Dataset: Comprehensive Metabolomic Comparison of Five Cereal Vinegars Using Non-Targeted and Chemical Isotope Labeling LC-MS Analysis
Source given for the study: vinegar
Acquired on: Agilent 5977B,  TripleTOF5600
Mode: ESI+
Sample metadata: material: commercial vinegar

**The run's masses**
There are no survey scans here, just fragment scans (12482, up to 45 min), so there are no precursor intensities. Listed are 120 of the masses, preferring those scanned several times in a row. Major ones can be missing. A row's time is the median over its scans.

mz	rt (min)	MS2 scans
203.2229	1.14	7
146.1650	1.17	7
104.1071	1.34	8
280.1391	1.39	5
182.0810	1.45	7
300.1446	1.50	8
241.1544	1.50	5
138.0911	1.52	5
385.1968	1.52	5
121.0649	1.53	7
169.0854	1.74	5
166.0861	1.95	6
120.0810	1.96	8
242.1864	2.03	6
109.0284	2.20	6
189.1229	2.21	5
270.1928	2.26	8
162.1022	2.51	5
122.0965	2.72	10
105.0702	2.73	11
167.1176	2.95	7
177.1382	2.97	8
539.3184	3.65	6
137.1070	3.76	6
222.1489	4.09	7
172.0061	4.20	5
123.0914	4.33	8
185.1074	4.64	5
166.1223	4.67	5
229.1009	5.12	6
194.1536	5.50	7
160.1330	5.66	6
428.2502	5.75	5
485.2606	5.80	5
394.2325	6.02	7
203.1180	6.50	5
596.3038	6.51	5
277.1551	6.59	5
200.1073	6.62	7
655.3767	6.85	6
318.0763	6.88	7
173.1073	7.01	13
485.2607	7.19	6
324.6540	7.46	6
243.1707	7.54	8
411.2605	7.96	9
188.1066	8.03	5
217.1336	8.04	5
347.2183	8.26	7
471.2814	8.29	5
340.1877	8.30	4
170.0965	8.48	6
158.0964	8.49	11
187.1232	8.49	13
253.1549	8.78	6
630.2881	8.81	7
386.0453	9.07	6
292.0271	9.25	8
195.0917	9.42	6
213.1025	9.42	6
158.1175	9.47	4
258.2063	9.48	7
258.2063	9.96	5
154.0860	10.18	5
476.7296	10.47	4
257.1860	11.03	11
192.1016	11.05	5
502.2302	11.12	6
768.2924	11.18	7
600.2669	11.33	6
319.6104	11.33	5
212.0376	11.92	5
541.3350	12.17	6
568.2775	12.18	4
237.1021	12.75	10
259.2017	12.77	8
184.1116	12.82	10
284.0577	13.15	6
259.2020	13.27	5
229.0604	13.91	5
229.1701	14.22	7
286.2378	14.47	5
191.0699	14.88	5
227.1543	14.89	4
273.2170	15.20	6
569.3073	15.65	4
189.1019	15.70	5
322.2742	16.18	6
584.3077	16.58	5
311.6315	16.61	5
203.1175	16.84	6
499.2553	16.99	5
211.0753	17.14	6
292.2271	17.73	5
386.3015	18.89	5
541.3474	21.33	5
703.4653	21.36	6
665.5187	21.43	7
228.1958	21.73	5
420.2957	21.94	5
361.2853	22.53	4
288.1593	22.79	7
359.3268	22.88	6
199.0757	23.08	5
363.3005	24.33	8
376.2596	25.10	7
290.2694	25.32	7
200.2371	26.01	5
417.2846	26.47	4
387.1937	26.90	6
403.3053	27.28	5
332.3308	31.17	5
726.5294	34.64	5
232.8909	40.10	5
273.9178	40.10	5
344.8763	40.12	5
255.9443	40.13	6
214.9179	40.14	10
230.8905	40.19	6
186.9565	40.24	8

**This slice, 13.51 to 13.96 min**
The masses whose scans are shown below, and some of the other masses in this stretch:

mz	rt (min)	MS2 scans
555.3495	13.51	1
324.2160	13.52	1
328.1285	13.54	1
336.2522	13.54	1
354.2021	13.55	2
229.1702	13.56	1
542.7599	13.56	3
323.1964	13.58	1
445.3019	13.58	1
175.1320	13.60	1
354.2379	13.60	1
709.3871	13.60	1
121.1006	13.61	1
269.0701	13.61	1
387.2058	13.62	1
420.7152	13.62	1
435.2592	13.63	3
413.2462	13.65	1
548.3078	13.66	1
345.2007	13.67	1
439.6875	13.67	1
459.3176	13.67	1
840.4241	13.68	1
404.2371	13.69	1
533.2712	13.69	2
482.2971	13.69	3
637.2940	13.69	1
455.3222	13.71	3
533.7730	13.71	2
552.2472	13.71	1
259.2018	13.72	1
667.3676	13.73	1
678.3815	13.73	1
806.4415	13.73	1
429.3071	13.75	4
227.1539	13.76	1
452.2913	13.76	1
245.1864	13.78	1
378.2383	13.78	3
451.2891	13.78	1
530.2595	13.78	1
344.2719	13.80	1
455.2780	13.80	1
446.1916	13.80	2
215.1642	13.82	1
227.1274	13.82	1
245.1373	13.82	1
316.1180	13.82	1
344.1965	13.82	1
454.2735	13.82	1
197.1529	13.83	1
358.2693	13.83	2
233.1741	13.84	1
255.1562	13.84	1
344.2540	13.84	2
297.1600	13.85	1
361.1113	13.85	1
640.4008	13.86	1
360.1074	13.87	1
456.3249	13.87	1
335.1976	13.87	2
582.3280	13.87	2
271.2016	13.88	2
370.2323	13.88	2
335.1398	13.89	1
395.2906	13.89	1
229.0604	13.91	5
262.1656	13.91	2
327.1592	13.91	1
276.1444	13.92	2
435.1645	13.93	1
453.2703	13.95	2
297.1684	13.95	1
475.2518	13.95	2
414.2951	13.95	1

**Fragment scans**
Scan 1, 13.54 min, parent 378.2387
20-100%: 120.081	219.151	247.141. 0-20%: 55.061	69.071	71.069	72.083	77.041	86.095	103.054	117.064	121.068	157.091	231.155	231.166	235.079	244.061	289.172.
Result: By mass alone: 120.081 C8H10N+. Possible markers: 120.081 (phenylalanine immonium). Ranked ion formulas (unconfirmed): C18H37NO5P+ 0.16. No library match.

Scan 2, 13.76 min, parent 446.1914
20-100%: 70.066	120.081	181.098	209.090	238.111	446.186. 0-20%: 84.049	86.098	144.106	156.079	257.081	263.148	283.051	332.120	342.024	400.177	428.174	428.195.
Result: By mass alone: 120.081 C8H10N+, 86.098 C5H12N+, 70.066 C4H8N+. Possible markers: 120.081 (phenylalanine immonium), 70.066 (proline immonium). Formula: undetermined. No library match.

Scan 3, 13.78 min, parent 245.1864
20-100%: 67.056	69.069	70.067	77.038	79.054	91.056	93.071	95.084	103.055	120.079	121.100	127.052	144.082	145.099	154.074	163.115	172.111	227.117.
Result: By mass alone: 79.054 C6H7+. Formula: undetermined. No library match.

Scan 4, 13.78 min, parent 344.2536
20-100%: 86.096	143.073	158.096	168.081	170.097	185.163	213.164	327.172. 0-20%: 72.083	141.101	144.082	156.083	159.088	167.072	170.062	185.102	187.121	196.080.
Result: Tentative composition C17H34N3O4+. A better scan would help confirm this.
Assigned peaks: 86.096 = C5H12N+; 143.073 = C10H9N+•; 144.082 = C10H10N+; 158.096 = C11H12N+; 167.072 = C12H9N+•; 168.081 = C12H10N+; 170.097 = C12H12N+; 213.164 = C16H21+

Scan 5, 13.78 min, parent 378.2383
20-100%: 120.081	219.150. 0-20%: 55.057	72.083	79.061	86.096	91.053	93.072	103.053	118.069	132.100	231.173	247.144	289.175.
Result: Tentatively Phe-Leu-Val, CC(C)CC(NC(=O)C(N)Cc1ccccc1)C(=O)NC(C(=O)O)C(C)C or a related isomer (C20H31N3O4, [M+H]+). Likely class: Polypeptides.
Assigned peaks: 103.053 = C8H7+; 120.081 = C8H10N+; 219.150 = C13H19N2O+; 247.144 = C14H19N2O2+

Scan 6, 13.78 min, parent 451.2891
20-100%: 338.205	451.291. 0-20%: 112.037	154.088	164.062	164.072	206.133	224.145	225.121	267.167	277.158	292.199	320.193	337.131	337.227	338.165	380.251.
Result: C21H40N4NaO5+; most likely C21H40N4O5 as [M+Na]+. No structure assigned. Likely class: Polypeptides.
Assigned peaks: 292.199 = C14H27N3NaO2+; 338.205 = C15H29N3NaO4+; 451.291 = C21H40N4NaO5+ (precursor)

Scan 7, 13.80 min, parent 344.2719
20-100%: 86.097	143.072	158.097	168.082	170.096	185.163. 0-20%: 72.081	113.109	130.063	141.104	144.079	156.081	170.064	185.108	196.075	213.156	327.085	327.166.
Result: By mass alone: 158.097 C11H12N+, 156.081 C11H10N+, 113.109 C6H13N2+, 86.097 C5H12N+, 72.081 C4H10N+. Possible markers: 86.097 (leucine or isoleucine immonium). Formula: undetermined. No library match.

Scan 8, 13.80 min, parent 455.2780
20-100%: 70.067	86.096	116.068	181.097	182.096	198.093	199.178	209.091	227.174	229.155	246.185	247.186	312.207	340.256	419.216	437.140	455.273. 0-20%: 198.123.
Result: Tentative composition C22H37N4O6+. The selected precursor is its M+2 isotope peak.

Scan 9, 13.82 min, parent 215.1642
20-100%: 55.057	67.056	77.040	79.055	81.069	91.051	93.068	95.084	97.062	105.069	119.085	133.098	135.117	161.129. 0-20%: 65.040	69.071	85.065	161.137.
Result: Composition C12H23O3+; not identified further. This ion alone may not settle the call. Much of the strong signal is not assigned to this ion.

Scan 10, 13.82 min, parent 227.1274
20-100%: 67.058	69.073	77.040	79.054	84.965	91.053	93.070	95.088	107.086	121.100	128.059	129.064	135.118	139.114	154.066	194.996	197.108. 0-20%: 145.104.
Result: Composition C12H19O4+; not identified further.

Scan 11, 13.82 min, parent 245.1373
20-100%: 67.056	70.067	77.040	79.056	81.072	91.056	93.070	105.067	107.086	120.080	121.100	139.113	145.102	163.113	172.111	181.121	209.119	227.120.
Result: Precursor loses CH2O2 + H2O to 181.121. By mass alone: 145.102 C11H13+, 107.086 C8H11+, 93.070 C7H9+, 77.040 C6H5+. Formula: undetermined. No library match.

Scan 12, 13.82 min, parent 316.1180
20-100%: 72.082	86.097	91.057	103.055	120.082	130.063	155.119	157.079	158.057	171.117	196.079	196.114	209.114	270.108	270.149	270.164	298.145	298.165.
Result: By mass alone: 155.119 C8H15N2O+, 103.055 C8H7+, 86.097 C5H12N+. Possible markers: 86.097 (leucine or isoleucine immonium). Formula: undetermined. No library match.

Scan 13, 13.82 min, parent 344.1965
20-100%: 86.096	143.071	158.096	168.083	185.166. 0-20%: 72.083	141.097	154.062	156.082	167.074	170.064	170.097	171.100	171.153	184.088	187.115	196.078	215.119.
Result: C19H26N3O3+; most likely C19H25N3O3 as [M+H]+. No structure assigned.

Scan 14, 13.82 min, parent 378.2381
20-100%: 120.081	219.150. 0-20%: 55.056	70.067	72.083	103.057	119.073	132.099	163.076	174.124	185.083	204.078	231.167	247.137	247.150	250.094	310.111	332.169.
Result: Tentatively Phe-Leu-Val, CC(C)CC(NC(=O)C(N)Cc1ccccc1)C(=O)NC(C(=O)O)C(C)C or a related isomer (C20H31N3O4, [M+H]+). Likely class: Polypeptides.
Assigned peaks: 120.081 = C8H10N+; 219.150 = C13H19N2O+; 247.150 = C19H19+

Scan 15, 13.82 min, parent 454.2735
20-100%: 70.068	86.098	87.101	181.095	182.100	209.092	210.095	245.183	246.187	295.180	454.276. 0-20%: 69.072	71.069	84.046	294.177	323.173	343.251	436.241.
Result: C22H37N4O6+; most likely C22H36N4O6 as [M+H]+. No structure assigned. The selected precursor is its M+1 isotope peak.

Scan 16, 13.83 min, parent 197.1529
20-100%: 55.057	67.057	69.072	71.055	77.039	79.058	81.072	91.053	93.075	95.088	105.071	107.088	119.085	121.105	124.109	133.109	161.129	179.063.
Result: Formula: undetermined. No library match.

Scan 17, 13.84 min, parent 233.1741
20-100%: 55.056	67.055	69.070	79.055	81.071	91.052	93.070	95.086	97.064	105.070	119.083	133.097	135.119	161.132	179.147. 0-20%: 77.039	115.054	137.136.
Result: C12H25O4+; most likely C12H24O4 as [M+H]+. No structure assigned.
Possible structures for C12H24O4 [M+H]+ (probability): 11,12-dihydroxydodecanoic acid, O=C(O)CCCCCCCCCC(O)CO (0.04); O=C(O)CCCCC(O)CCCCCCO (in silico) (0.03); O=C(O)CCCCCC(O)CCCCCO (in silico) (0.03); other (0.90)
Assigned peaks: 67.055 = C5H7+; 69.070 = C5H9+; 77.039 = C6H5+; 79.055 = C6H7+; 81.071 = C6H9+; 93.070 = C7H9+; 95.086 = C7H11+; 97.064 = C6H9O+; 105.070 = C8H9+; 161.132 = C12H17+

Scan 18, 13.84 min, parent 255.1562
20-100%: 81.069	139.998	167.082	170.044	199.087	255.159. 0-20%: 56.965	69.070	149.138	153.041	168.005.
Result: Appears at about the same time as scan 17, and the two masses fit one molecule, C12H24O4, as [M+H]+ there and [M+Na]+ here. The ion is then C12H24NaO4+.

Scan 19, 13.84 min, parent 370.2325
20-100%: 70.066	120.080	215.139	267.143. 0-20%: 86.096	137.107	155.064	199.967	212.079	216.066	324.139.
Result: By mass alone: 86.096 C5H12N+, 70.066 C4H8N+. Possible markers: 70.066 (proline immonium). Ranked ion formulas (unconfirmed): C18H32N3O5+ 0.19. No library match.

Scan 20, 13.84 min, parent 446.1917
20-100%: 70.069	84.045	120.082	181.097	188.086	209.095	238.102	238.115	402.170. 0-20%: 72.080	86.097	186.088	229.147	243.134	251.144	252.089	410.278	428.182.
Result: Precursor loses H2O to 428.182. By mass alone: 120.082 C8H10N+, 86.097 C5H12N+, 84.045 C4H6NO+, 72.080 C4H10N+. Possible markers: 120.082 (phenylalanine immonium), 84.045 (glutamate or glutamine fragment). Ranked ion formulas (unconfirmed): C22H28N3O7+ 0.48. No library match.

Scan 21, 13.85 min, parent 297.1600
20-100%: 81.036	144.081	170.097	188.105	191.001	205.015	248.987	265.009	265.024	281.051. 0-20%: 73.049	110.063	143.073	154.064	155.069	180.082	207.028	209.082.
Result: By mass alone: 170.097 C12H12N+, 144.081 C10H10N+. Formula: undetermined. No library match.

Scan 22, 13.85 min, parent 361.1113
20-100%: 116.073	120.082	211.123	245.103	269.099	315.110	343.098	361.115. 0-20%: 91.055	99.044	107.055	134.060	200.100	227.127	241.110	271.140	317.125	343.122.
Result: By mass alone: 120.082 C8H10N+, 91.055 C7H7+. Possible markers: 120.082 (phenylalanine immonium), 91.055 (benzyl or tropylium). Formula: undetermined. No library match.

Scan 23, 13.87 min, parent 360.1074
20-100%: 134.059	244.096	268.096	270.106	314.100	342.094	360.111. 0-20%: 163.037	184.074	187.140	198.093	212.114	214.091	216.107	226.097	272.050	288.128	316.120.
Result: Tentative composition C18H18NO7+.

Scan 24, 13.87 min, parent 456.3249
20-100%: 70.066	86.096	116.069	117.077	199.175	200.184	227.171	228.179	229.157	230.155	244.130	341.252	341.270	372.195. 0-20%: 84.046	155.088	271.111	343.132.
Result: Composition C23H43N4O5+; not identified further. The selected precursor is its M+1 isotope peak.

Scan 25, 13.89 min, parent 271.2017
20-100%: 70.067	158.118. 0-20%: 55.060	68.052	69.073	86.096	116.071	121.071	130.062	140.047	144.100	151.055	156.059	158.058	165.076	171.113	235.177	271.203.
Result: By mass alone: 116.071 C5H10NO2+, 86.096 C5H12N+. Possible markers: 86.096 (leucine or isoleucine immonium). Formula: undetermined. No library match.

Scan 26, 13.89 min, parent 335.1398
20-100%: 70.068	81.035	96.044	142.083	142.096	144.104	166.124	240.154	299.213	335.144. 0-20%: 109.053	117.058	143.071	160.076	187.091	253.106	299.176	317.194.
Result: By mass alone: 143.071 C7H11O3+. Formula: undetermined. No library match.

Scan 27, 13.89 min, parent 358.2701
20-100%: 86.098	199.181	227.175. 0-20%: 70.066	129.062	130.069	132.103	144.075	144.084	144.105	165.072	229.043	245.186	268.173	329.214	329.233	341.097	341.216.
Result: C18H36N3O4+; most likely C18H35N3O4 as [M+H]+. No structure assigned.
Possible structures for C18H35N3O4 [M+H]+ (probability): Leu-leu-leu, CC(C)CC(N)C(=O)NC(CC(C)C)C(=O)NC(CC(C)C)C(=O)O (0.15); Ile-Ile-Ile, CCC(C)C(N)C(=O)NC(C(=O)NC(C(=O)O)C(C)CC)C(C)CC (0.04); other (0.81)
Assigned peaks: 86.098 = C5H12N+; 132.103 = C6H14NO2+; 199.181 = C11H23N2O+; 227.175 = C12H23N2O2+; 245.186 = C12H25N2O3+

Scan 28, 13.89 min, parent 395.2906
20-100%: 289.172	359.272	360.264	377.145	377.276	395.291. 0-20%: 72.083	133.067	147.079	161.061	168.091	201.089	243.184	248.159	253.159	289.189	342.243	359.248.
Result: Precursor loses 2 H2O to 359.272. Formula: undetermined. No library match.

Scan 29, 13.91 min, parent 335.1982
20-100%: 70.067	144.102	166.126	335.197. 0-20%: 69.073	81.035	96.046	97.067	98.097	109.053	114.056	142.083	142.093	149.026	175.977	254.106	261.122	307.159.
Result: By mass alone: 98.097 C6H12N+, 81.035 C5H5O+. Formula: undetermined. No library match.

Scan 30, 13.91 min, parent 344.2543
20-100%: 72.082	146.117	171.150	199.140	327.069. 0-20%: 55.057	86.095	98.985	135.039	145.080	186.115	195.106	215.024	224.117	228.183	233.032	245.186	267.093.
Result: C17H34N3O4+; most likely C17H33N3O4 as [M+H]+. No structure assigned.
Assigned peaks: 72.082 = C4H10N+; 146.117 = C7H16NO2+; 171.150 = C9H19N2O+; 186.115 = C12H14N2+•; 245.186 = C12H25N2O3+ loss of C5H9NO

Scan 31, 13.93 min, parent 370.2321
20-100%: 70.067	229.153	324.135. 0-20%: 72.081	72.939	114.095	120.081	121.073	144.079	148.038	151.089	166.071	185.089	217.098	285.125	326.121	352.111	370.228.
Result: By mass alone: 120.081 C8H10N+, 72.081 C4H10N+. Formula: undetermined. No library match.

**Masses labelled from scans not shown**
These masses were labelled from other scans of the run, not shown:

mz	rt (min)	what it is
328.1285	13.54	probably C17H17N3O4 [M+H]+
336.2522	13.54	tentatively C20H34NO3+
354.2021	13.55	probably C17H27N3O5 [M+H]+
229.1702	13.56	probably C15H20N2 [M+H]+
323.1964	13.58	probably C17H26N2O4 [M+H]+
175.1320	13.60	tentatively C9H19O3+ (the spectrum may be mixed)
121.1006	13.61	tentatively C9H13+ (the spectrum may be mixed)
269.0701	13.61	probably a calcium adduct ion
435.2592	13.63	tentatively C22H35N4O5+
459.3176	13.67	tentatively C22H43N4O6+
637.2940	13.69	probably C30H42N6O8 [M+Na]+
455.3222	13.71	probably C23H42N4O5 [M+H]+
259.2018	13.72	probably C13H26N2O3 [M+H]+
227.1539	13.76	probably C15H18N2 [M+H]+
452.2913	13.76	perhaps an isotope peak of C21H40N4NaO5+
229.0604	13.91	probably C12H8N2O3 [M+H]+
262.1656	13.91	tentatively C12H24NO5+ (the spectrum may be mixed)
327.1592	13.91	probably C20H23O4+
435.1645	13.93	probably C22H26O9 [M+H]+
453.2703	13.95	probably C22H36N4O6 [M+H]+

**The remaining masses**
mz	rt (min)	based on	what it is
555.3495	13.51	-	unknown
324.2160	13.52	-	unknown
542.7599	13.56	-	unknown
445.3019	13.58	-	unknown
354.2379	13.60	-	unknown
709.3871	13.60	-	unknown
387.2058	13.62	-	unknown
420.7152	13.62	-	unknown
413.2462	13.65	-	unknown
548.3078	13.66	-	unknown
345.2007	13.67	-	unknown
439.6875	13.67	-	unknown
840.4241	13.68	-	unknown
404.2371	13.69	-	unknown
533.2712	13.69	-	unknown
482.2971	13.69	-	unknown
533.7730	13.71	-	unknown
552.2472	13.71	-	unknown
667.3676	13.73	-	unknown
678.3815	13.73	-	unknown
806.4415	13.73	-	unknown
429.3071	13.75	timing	probably [M+H]+ of the molecule that gives 451.2891 (C21H40N4O5)
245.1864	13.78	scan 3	unknown
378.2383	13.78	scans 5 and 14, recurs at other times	tentatively Phe-Leu-Val or an isomer, C20H31N3O4 [M+H]+ (perhaps background, or a peak's tail)
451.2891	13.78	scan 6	probably C21H40N4O5 [M+Na]+
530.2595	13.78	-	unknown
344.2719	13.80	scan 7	unknown
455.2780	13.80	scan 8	perhaps an isotope peak of C22H37N4O6+
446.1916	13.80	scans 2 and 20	unknown
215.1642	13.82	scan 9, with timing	probably [M+H-H2O]+ of the molecule that gives 233.1741 (C12H24O4)
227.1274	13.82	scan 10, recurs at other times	probably C12H19O4+ (perhaps background, or a peak's tail)
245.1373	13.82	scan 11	unknown
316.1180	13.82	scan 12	unknown
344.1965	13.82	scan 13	probably C19H25N3O3 [M+H]+
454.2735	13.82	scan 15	perhaps an isotope peak of C22H37N4O6+
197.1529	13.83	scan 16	unknown
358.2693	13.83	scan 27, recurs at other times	probably C18H35N3O4 [M+H]+ (perhaps background, or a peak's tail)
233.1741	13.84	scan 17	probably C12H24O4 [M+H]+
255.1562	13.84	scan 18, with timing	probably [M+Na]+ of the molecule that gives 233.1741 (C12H24O4)
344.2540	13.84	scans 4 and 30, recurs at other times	probably C17H33N3O4 [M+H]+ (perhaps background, or a peak's tail)
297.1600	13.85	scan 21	unknown
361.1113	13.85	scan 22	unknown
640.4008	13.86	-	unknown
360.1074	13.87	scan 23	tentatively C18H18NO7+
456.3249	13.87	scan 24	perhaps an isotope peak of C23H43N4O5+
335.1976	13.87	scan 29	unknown
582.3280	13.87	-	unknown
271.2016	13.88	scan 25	unknown
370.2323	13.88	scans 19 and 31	unknown
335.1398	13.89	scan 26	unknown
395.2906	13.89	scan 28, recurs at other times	unknown (perhaps background, or a peak's tail)
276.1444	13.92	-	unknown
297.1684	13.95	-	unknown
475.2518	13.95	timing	probably [M+Na]+ of the molecule that gives 453.2703 (C22H36N4O6)
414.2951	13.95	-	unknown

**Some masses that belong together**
- At 13.78 min, 2 masses probably come from one molecule, C21H40N4O5: 451.2891 [M+Na]+ and 429.3071 [M+H]+.
- At 13.84 min, 3 masses probably come from one molecule, C12H24O4: 233.1741 [M+H]+, 255.1562 [M+Na]+ and 215.1642 [M+H-H2O]+.
- At 13.95 min, 2 masses probably come from one molecule, C22H36N4O6: 453.2703 [M+H]+ and 475.2518 [M+Na]+.